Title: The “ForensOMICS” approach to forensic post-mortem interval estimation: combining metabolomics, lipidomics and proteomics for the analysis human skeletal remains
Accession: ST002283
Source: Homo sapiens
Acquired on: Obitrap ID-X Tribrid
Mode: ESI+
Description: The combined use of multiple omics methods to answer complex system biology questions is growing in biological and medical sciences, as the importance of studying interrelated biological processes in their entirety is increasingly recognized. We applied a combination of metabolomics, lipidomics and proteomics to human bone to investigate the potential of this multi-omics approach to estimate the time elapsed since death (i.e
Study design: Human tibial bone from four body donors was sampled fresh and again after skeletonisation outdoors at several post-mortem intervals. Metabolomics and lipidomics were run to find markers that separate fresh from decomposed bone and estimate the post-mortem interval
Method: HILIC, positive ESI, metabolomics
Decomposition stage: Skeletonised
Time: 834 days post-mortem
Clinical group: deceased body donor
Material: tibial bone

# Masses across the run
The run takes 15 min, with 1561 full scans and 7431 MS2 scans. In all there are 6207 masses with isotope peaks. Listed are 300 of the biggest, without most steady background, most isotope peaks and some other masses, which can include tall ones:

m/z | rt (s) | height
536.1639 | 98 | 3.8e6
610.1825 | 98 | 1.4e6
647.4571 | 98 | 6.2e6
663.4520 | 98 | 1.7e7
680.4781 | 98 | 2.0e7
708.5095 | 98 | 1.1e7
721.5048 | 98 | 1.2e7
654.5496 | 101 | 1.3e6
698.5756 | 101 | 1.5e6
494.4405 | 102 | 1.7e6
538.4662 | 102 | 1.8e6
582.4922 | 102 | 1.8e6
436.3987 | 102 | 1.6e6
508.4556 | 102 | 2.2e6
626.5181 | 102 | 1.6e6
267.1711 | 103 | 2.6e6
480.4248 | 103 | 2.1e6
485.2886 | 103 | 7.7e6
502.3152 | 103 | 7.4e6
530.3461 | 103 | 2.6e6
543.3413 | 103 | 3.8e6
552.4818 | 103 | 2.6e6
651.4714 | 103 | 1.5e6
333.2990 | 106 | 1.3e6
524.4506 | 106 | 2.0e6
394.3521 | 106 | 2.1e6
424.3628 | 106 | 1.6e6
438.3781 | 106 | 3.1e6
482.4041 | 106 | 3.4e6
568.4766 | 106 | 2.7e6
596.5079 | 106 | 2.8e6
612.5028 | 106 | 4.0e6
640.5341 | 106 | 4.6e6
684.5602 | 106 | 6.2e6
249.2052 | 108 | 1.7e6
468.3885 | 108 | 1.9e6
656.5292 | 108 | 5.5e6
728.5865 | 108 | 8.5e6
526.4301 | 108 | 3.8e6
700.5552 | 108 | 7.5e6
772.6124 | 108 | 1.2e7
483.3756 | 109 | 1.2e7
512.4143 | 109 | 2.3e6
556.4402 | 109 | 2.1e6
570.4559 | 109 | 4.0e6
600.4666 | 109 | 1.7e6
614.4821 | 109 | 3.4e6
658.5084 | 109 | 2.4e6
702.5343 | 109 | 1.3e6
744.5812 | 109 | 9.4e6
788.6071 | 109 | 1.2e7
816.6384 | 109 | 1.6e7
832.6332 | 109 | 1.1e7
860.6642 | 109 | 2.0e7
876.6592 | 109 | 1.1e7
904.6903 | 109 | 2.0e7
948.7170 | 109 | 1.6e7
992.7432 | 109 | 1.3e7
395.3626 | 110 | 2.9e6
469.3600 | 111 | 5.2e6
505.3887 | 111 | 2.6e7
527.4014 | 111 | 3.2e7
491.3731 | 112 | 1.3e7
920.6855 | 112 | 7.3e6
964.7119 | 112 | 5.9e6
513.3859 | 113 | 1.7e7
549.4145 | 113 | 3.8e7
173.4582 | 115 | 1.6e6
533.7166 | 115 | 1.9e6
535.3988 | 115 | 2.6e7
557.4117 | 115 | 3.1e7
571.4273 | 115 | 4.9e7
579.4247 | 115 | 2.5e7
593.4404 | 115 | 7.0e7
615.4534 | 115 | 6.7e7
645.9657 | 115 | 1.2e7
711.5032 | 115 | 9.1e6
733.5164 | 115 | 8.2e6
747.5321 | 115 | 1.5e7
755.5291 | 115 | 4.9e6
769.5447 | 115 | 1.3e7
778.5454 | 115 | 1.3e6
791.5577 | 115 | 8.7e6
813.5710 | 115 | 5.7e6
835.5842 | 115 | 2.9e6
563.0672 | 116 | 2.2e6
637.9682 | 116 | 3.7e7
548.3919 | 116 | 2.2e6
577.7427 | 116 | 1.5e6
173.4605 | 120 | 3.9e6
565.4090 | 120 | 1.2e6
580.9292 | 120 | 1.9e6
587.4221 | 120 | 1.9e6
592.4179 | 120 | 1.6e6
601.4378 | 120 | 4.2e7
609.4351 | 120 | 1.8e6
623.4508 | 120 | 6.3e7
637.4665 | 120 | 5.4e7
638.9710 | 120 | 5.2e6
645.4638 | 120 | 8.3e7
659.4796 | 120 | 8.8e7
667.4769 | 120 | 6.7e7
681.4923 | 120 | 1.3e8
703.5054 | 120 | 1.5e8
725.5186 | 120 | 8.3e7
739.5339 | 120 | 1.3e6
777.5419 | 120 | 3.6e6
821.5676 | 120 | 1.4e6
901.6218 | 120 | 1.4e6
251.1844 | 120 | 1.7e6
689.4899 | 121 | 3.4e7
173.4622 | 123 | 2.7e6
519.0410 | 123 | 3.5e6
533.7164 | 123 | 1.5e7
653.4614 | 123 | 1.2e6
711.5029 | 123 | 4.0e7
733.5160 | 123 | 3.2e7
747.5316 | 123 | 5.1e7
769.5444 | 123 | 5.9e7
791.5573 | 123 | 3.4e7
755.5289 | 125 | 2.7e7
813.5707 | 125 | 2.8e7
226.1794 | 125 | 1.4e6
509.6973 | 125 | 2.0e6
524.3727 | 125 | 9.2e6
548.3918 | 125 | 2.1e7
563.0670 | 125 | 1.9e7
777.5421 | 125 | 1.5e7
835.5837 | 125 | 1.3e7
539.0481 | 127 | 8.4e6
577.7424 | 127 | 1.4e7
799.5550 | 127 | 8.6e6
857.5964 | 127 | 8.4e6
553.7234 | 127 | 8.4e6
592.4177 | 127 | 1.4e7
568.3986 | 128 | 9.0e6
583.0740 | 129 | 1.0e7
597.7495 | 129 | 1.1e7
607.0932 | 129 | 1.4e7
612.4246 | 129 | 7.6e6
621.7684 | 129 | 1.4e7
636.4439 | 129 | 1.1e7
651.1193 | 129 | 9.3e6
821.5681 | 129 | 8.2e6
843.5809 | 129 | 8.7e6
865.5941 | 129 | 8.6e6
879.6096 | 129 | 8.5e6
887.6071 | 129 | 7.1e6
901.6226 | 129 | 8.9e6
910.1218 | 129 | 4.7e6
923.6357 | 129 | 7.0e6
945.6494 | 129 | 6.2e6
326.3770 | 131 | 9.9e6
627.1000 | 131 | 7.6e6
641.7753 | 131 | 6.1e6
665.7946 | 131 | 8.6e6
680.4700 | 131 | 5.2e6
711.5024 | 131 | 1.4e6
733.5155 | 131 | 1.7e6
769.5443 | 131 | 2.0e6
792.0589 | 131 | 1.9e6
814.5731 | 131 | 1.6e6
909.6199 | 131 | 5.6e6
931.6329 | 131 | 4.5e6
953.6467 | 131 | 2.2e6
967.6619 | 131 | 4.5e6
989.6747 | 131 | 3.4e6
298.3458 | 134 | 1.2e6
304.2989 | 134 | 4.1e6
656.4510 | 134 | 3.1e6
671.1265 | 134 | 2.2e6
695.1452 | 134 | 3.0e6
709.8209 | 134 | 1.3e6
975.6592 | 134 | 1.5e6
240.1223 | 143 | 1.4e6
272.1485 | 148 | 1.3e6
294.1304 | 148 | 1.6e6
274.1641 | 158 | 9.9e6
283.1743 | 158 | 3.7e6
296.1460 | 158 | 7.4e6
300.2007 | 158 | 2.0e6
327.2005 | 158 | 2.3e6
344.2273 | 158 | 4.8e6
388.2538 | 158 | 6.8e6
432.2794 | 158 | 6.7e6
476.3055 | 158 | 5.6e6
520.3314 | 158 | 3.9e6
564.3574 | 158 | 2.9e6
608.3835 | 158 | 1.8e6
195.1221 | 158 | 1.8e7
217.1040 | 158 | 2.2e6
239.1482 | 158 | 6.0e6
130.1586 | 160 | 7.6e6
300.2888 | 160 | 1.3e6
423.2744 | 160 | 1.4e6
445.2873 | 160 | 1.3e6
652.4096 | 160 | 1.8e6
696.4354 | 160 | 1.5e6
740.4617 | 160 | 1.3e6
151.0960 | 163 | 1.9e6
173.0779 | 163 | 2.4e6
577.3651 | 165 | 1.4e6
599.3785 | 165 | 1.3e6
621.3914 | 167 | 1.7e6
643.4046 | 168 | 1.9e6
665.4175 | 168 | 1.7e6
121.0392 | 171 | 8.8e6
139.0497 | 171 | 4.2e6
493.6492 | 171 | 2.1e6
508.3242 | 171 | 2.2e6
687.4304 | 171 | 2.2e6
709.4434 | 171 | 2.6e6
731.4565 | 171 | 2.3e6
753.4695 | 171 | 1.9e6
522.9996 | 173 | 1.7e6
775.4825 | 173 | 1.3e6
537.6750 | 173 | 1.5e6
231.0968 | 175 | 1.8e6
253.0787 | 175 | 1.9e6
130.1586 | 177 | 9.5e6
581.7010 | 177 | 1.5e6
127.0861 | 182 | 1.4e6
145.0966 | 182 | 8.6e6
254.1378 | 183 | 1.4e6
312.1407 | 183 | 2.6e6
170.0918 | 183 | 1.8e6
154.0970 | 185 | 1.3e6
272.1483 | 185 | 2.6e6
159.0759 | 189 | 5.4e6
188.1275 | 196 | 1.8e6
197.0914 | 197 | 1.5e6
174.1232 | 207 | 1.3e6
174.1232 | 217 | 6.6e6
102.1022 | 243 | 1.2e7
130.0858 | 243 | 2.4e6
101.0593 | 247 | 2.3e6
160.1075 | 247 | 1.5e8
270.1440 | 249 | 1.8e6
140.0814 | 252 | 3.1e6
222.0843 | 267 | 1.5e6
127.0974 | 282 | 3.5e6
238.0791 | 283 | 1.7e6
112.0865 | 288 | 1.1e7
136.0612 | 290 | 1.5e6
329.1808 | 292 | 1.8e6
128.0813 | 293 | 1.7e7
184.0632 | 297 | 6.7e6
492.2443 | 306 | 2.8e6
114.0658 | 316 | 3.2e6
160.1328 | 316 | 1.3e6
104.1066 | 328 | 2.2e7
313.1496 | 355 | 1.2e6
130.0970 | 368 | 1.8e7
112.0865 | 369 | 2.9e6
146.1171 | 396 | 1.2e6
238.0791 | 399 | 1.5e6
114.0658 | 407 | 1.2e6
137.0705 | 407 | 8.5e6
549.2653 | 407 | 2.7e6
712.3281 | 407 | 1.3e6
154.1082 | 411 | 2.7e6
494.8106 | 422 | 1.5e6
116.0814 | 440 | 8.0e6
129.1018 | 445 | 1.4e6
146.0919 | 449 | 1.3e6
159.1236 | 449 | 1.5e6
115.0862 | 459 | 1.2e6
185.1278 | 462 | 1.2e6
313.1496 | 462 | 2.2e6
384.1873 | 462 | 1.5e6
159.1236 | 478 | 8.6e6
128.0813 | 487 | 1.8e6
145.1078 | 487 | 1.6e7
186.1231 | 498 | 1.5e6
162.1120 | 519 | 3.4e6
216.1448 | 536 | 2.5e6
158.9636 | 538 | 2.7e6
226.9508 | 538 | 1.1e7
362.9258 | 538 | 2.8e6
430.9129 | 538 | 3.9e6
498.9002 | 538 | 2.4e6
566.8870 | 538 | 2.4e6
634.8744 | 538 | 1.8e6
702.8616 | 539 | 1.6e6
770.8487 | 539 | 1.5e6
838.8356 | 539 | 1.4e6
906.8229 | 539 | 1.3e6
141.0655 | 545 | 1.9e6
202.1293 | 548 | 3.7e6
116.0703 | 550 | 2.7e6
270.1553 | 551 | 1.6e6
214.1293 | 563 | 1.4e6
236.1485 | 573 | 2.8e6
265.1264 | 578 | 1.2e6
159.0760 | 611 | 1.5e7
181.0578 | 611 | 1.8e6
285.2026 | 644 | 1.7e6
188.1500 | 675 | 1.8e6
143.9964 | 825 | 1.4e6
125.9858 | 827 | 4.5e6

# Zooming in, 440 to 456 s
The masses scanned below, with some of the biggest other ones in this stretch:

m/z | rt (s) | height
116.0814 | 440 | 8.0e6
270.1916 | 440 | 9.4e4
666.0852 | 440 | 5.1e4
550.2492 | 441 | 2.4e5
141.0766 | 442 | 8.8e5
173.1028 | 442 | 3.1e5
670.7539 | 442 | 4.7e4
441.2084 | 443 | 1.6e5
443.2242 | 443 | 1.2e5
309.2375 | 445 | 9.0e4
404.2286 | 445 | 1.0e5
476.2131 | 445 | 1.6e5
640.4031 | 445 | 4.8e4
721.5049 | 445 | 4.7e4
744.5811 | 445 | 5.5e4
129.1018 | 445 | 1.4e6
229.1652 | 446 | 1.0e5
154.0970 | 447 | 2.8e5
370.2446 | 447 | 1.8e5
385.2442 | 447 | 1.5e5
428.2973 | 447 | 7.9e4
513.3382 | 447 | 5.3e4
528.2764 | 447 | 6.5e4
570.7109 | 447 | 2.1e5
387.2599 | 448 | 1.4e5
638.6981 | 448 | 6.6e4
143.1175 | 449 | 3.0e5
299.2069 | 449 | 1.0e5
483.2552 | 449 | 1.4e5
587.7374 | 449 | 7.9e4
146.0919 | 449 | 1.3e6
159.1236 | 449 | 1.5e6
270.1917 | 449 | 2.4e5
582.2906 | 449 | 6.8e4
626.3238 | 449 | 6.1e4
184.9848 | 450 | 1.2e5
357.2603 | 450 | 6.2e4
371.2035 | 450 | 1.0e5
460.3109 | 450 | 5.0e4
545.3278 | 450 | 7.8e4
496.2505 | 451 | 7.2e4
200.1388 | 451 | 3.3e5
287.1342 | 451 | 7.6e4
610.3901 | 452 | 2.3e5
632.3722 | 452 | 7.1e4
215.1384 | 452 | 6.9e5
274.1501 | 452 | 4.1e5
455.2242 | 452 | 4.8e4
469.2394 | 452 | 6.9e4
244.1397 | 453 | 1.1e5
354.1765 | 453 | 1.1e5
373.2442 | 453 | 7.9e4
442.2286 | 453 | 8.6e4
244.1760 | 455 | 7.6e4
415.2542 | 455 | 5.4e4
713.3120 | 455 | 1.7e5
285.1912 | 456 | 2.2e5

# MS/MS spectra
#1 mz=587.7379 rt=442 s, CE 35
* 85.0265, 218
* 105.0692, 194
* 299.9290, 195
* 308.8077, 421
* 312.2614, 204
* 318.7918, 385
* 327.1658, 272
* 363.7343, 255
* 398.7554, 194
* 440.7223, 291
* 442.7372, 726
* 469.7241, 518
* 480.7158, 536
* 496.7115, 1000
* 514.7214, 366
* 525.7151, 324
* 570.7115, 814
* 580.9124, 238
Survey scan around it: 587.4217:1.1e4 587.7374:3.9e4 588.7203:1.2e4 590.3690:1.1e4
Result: Likely inorganic or metal-containing ion. Estimated probability 0.80.

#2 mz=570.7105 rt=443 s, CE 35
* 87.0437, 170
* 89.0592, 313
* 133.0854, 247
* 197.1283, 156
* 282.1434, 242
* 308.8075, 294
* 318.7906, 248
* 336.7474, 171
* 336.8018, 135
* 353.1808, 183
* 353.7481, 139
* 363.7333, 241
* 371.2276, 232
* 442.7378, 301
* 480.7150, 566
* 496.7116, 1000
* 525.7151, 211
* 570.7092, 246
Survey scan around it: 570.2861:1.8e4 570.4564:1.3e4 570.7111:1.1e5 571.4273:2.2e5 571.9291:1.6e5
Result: Likely inorganic or metal-containing ion. Estimated probability 0.80.

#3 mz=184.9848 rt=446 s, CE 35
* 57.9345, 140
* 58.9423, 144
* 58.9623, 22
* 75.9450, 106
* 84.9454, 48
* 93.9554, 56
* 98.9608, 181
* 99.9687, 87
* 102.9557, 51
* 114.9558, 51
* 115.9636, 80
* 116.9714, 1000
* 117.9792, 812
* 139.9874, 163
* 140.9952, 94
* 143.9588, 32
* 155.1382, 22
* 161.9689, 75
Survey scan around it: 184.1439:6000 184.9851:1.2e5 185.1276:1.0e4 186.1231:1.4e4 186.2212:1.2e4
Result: Likely inorganic or metal-containing ion. Estimated probability 0.80.

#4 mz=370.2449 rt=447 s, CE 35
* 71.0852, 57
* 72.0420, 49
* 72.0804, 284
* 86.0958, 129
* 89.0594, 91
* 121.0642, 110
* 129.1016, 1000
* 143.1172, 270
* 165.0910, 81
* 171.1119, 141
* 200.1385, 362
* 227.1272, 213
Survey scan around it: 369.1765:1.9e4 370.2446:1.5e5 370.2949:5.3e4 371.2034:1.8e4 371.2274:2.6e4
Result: No confident formula. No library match.

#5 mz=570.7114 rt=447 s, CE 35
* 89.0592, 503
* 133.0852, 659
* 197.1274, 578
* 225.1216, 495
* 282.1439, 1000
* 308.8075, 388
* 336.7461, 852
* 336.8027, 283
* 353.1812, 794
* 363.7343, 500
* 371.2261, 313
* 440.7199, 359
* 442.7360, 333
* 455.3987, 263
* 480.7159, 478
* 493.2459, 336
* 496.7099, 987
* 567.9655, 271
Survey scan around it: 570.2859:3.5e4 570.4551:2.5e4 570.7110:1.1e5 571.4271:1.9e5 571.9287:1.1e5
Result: Likely inorganic or metal-containing ion. A better scan would help confirm this. Estimated probability 0.78.

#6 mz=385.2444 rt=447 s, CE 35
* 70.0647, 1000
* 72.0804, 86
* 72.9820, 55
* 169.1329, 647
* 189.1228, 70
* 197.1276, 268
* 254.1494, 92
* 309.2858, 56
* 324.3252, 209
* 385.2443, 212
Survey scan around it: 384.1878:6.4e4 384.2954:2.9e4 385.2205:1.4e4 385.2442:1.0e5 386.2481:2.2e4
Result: Likely formula C18H32N4O5 ([M+H]+, ion C18H33N4O5+). Estimated probability 0.98. Likely class: Polypeptides.
Peaks:
- 70.0647 C4H8N+
- 72.0804 C4H10N+
- 169.1329 C9H17N2O+
- 189.1228 C8H17N2O3+ loss of C10H16N2O2
- 197.1276 C10H17N2O2+ loss of C8H16N2O3
- 254.1494 C12H20N3O3+ loss of C6H13NO2
- 385.2443 C18H33N4O5+ (precursor)

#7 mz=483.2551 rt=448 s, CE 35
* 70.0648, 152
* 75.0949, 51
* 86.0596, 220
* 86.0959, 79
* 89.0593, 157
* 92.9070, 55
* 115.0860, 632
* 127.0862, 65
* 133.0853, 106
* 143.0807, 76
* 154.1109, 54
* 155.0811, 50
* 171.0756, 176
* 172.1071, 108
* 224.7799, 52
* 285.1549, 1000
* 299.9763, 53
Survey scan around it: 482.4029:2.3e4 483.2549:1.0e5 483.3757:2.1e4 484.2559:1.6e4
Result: No confident formula. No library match.

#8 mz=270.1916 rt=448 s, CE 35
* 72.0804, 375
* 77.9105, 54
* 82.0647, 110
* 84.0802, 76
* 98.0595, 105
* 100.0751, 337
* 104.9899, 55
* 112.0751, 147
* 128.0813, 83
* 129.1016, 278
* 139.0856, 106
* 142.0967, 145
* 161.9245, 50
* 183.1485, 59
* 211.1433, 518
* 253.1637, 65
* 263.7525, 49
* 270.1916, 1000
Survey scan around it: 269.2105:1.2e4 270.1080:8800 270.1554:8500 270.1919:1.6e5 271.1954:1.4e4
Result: Likely formula C12H23N5O2 ([M+H]+, ion C12H24N5O2+). Estimated probability 0.95. Likely class: Carboxylic acids and derivatives.
Peaks:
- 72.0804 C4H10N+ loss of C8H14N4O2
- 82.0647 C5H8N+ loss of C7H16N4O2
- 84.0802 C5H10N+ loss of C7H14N4O2
- 98.0595 C5H8NO+ loss of C7H16N4O
- 100.0751 C5H10NO+ loss of C7H14N4O
- 112.0751 C6H10NO+ loss of C6H14N4O
- 128.0813 C5H10N3O+ loss of C7H14N2O
- 129.1016 C6H13N2O+ loss of C6H11N3O
- 139.0856 C7H11N2O+ loss of C5H13N3O
- 142.0967 C6H12N3O+ loss of C6H12N2O
- 183.1485 C10H19N2O+ loss of C2H5N3O
- 211.1433 C11H19N2O2+ loss of CH5N3
- 253.1637 C12H21N4O2+ loss of NH3
- 270.1916 C12H24N5O2+ (precursor)
Chance of each structure for C12H23N5O2 [M+H]+:
- NC(N)=NCCCCC(=O)NCC(=O)N1CCCC1 (in silico) (0.13)
- something else (0.87)

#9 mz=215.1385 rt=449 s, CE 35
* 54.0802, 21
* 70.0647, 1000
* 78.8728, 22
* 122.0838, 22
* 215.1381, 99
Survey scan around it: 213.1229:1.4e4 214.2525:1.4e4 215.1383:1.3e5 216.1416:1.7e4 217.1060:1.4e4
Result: Best ion formula, uncertain: C10H19N2O3+. Estimated probability 0.72. Likely class: Carboxylic acids and derivatives.
Peaks:
- 70.0647 C4H8N+ loss of C6H11NO3
- 215.1381 C10H19N2O3+ (precursor)

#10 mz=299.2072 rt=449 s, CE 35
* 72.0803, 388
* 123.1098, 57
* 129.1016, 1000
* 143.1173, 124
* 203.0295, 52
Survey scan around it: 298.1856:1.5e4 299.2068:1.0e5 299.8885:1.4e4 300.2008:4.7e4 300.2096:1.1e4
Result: Best ion formula, uncertain: C14H27N4O3+. Estimated probability 0.83. Likely class: Carboxylic acids and derivatives.
Peaks:
- 72.0803 C4H10N+
- 129.1016 C6H13N2O+ loss of C8H14N2O2
- 143.1173 C7H15N2O+ loss of C7H12N2O2

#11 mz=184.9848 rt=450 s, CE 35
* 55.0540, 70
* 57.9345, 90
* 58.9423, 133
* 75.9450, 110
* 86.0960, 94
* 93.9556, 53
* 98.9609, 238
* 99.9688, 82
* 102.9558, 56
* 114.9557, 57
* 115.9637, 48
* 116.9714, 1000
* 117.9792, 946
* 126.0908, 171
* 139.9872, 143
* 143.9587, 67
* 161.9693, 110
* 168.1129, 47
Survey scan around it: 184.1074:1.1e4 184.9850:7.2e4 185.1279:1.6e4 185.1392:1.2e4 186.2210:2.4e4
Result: Likely inorganic or metal-containing ion. Estimated probability 0.80.

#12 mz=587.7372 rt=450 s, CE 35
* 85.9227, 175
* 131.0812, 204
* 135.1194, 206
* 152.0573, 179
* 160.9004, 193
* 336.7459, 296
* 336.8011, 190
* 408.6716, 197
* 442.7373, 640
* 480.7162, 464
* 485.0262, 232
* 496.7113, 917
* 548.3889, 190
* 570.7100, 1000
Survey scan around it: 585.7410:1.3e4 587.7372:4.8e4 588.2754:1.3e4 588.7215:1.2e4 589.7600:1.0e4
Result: Likely inorganic or metal-containing ion. Estimated probability 0.65.

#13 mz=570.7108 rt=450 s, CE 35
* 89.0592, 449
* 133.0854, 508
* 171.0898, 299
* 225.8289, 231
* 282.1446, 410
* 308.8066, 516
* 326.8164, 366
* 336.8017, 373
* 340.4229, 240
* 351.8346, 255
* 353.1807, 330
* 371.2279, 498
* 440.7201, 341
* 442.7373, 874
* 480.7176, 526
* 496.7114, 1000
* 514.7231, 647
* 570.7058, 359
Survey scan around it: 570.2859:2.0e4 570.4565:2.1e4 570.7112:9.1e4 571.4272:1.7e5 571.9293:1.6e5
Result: Likely inorganic or metal-containing ion. Estimated probability 0.65.

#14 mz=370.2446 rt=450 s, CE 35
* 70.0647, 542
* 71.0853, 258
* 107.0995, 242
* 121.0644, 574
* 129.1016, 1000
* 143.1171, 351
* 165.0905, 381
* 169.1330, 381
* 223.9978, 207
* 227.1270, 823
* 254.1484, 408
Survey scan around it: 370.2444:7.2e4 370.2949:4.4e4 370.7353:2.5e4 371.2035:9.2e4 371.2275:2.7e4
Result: No confident formula. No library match.

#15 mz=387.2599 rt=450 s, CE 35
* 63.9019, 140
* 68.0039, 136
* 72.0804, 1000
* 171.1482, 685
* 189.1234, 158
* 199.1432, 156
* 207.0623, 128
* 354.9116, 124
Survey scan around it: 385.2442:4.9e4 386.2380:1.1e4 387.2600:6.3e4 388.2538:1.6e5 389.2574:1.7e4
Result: Likely formula C18H34N4O5 ([M+H]+, ion C18H35N4O5+). Estimated probability 0.96.
Peaks:
- 72.0804 C4H10N+
- 171.1482 C9H19N2O+
- 189.1234 C8H17N2O3+ loss of C10H18N2O2
- 199.1432 C10H19N2O2+ loss of C8H16N2O3
- 207.0623 C9H9N3O3+•
Chance of each structure for C18H34N4O5 [M+H]+:
- CC(NC(=O)C(NC(=O)C(NC(=O)C(N)C(C)C)C(C)C)C(C)C)C(=O)O (in silico) (0.14)
- something else (0.86)

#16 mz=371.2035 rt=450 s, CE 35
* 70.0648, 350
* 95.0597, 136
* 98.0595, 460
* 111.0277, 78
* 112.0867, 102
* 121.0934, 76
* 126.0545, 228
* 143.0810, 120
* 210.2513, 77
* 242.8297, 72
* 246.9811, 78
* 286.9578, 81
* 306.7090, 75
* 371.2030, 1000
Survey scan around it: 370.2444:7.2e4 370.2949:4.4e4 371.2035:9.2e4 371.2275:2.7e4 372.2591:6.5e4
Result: No confident formula. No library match.

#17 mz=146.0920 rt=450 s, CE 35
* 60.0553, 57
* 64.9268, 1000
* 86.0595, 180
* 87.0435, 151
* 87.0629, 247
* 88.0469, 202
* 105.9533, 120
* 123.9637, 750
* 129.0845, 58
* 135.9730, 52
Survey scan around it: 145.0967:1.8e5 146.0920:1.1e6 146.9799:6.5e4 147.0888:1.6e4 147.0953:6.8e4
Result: Likely formula C5H11N3O2 ([M+H]+, ion C5H12N3O2+). Much of the strong signal is not assigned to this ion.

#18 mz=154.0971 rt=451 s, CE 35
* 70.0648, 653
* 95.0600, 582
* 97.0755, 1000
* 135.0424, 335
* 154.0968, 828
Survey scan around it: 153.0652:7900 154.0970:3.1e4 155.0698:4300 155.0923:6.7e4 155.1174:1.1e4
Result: Likely formula C7H11N3O ([M+H]+, ion C7H12N3O+). Estimated probability 0.88.
Peaks:
- 70.0648 C4H8N+ loss of C3H4N2O
- 95.0600 C5H7N2+ loss of C2H5NO
- 97.0755 C5H9N2+ loss of C2H3NO
- 154.0968 C7H12N3O+ (precursor)
Chance of each structure for C7H11N3O [M+H]+:
- 1-(2-oxoethylamino)pyrrolidine-2-carbonitrile, N#CC1CCCN1NCC=O (0.09)
- 1-amino-6,7,8,8a-tetrahydro-3H-pyrrolo[1,2-a]pyrazin-4-one, NC1=NCC(=O)N2CCCC12 (0.06)
- N=C1NC(=O)CC2CCCN12 (0.05)
- something else (0.80)

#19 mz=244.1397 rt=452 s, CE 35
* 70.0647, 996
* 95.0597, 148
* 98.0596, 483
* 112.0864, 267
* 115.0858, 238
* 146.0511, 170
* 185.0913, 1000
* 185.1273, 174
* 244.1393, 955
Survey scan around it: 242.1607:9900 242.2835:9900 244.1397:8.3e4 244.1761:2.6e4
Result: Ion formula C9H18N5O3+; adduct and structure open. Estimated probability 0.96.
Peaks:
- 70.0647 C4H8N+ loss of C5H10N4O3
- 95.0597 C5H7N2+ loss of C4H11N3O3
- 98.0596 C5H8NO+ loss of C4H10N4O2
- 112.0864 C5H10N3+ loss of C4H8N2O3
- 115.0858 C5H11N2O+ loss of C4H7N3O2
- 185.0913 C8H13N2O3+ loss of CH5N3
- 244.1393 C9H18N5O3+ (precursor)
Chance of each structure for C9H14N4O3 [M+NH4]+:
- Carnosine, NCCC(=O)NC(Cc1cnc[nH]1)C(=O)O (0.20)
- something else (0.80)

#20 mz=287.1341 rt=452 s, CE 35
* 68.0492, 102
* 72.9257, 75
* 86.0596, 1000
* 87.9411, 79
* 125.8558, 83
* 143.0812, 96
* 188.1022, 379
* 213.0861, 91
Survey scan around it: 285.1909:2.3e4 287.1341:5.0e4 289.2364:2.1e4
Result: Likely formula C11H18N4O5 ([M+H]+, ion C11H19N4O5+). Estimated probability 0.98. Likely class: Carboxylic acids and derivatives.
Peaks:
- 68.0492 C4H6N+
- 86.0596 C4H8NO+
- 143.0812 C6H11N2O2+ loss of C5H8N2O3
- 188.1022 C7H14N3O3+ loss of C4H5NO2
- 213.0861 C9H13N2O4+ loss of C2H6N2O
Chance of each structure for C11H18N4O5 [M+H]+:
- CC(=O)NCC(=O)N1CC(O)CC1C(=O)NCC(N)=O (in silico) (0.15)
- something else (0.85)

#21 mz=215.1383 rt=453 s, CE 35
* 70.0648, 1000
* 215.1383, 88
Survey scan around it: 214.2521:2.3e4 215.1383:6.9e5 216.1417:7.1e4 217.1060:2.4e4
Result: Likely formula C10H18N2O3 ([M+H]+, ion C10H19N2O3+). Estimated probability 0.86. Likely class: Carboxylic acids and derivatives.
Peaks:
- 70.0648 C4H8N+ loss of C6H11NO3
- 215.1383 C10H19N2O3+ (precursor)
Chance of each structure for C10H18N2O3 [M+H]+:
- H-Pro-Val-OH, CC(C)C(NC(=O)C1CCCN1)C(=O)O (0.16)
- something else (0.84)

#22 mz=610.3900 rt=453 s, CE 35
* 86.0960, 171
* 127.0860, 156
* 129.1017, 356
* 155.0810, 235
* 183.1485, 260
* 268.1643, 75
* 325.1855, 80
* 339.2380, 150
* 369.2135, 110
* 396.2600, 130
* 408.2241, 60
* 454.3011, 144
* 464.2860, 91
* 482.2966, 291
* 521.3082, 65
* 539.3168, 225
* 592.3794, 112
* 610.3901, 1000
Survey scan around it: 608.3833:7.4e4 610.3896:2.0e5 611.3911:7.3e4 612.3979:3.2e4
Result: Best ion formula, uncertain: C28H61KNO10+. This ion alone may not settle the call.

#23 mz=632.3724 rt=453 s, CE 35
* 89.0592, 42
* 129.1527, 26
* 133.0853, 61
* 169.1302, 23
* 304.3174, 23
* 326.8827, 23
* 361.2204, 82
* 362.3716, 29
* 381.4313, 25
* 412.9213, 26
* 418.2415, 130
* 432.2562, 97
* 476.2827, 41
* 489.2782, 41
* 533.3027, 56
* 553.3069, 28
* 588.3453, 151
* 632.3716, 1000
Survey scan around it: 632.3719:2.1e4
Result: Best ion formula, uncertain: C29H51N7NaO7+. Estimated probability 0.56.
Peaks:
- 169.1302 C7H18N2NaO+
- 304.3174 C14H38N7+
- 432.2562 C20H35N5NaO4+
- 476.2827 C22H39N5NaO5+ loss of C7H12N2O2
- 533.3027 C24H42N6NaO6+ loss of C5H9NO
- 588.3453 C27H47N7NaO6+ loss of C2H4O
- 632.3716 C29H51N7NaO7+ (precursor)

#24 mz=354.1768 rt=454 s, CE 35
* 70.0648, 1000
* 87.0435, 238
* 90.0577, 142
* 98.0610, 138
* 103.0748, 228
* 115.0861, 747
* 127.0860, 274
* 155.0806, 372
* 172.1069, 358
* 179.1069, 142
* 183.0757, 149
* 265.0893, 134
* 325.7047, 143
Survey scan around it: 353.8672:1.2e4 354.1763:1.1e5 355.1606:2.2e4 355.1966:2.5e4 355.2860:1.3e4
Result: No confident formula. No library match.

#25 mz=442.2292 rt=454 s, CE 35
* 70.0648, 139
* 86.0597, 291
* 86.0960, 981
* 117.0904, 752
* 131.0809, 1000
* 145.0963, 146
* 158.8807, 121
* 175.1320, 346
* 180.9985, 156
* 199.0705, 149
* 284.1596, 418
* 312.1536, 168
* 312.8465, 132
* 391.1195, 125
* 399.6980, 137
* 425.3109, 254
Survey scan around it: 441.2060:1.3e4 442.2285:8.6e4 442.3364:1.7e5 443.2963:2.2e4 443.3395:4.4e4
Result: No confident formula. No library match. The spectrum may be mixed.

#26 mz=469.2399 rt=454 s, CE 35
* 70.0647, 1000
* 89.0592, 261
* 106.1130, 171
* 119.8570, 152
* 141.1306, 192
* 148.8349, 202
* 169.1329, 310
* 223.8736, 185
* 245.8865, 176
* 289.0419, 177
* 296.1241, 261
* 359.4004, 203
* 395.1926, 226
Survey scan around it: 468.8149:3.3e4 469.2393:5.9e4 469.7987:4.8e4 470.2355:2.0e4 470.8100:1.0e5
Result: No confident formula. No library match. The spectrum may be mixed.

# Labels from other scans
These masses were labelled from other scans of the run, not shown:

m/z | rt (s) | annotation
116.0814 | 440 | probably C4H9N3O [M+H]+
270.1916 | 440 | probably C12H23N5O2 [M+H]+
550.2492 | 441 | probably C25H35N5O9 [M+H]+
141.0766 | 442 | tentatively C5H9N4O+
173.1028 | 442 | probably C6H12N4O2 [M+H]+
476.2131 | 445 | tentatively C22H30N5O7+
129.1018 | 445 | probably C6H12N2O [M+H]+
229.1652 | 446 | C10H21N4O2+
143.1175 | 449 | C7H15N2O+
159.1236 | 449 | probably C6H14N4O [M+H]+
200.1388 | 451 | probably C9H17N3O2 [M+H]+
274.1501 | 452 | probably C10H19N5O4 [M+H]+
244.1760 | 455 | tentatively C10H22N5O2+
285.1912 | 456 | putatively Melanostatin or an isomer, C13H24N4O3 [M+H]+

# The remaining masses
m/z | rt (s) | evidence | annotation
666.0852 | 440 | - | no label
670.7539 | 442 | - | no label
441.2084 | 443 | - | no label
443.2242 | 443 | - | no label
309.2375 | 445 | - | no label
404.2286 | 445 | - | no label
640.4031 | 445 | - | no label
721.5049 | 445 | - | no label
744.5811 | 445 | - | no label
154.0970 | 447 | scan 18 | probably C7H11N3O [M+H]+
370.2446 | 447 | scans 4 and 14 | no label
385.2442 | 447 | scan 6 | probably C18H32N4O5 [M+H]+
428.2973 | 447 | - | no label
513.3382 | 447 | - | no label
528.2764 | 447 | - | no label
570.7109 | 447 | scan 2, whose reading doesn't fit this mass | no label
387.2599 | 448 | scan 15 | probably C18H34N4O5 [M+H]+
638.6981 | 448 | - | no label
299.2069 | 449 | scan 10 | tentatively C14H27N4O3+
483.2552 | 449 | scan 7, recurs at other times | no label (perhaps background, or a peak's tail)
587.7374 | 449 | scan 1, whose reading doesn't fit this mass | no label
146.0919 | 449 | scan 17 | probably C5H11N3O2 [M+H]+ (the spectrum may be mixed)
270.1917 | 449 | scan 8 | probably C12H23N5O2 [M+H]+
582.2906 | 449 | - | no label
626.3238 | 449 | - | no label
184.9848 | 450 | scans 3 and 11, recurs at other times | probably an inorganic or metal-containing ion (perhaps background, or a peak's tail)
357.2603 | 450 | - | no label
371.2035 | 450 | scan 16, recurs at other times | no label (perhaps background, or a peak's tail)
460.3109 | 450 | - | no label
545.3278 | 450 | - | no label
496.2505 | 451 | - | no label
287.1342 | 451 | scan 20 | probably C11H18N4O5 [M+H]+
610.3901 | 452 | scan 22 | tentatively C28H61KNO10+
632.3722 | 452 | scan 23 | tentatively C29H51N7NaO7+
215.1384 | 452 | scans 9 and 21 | probably C10H18N2O3 [M+H]+
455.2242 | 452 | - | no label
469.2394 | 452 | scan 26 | no label
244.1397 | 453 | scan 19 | C9H18N5O3+
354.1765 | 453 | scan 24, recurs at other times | no label (perhaps background, or a peak's tail)
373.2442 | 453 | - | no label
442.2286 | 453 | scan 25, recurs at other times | no label (perhaps background, or a peak's tail)
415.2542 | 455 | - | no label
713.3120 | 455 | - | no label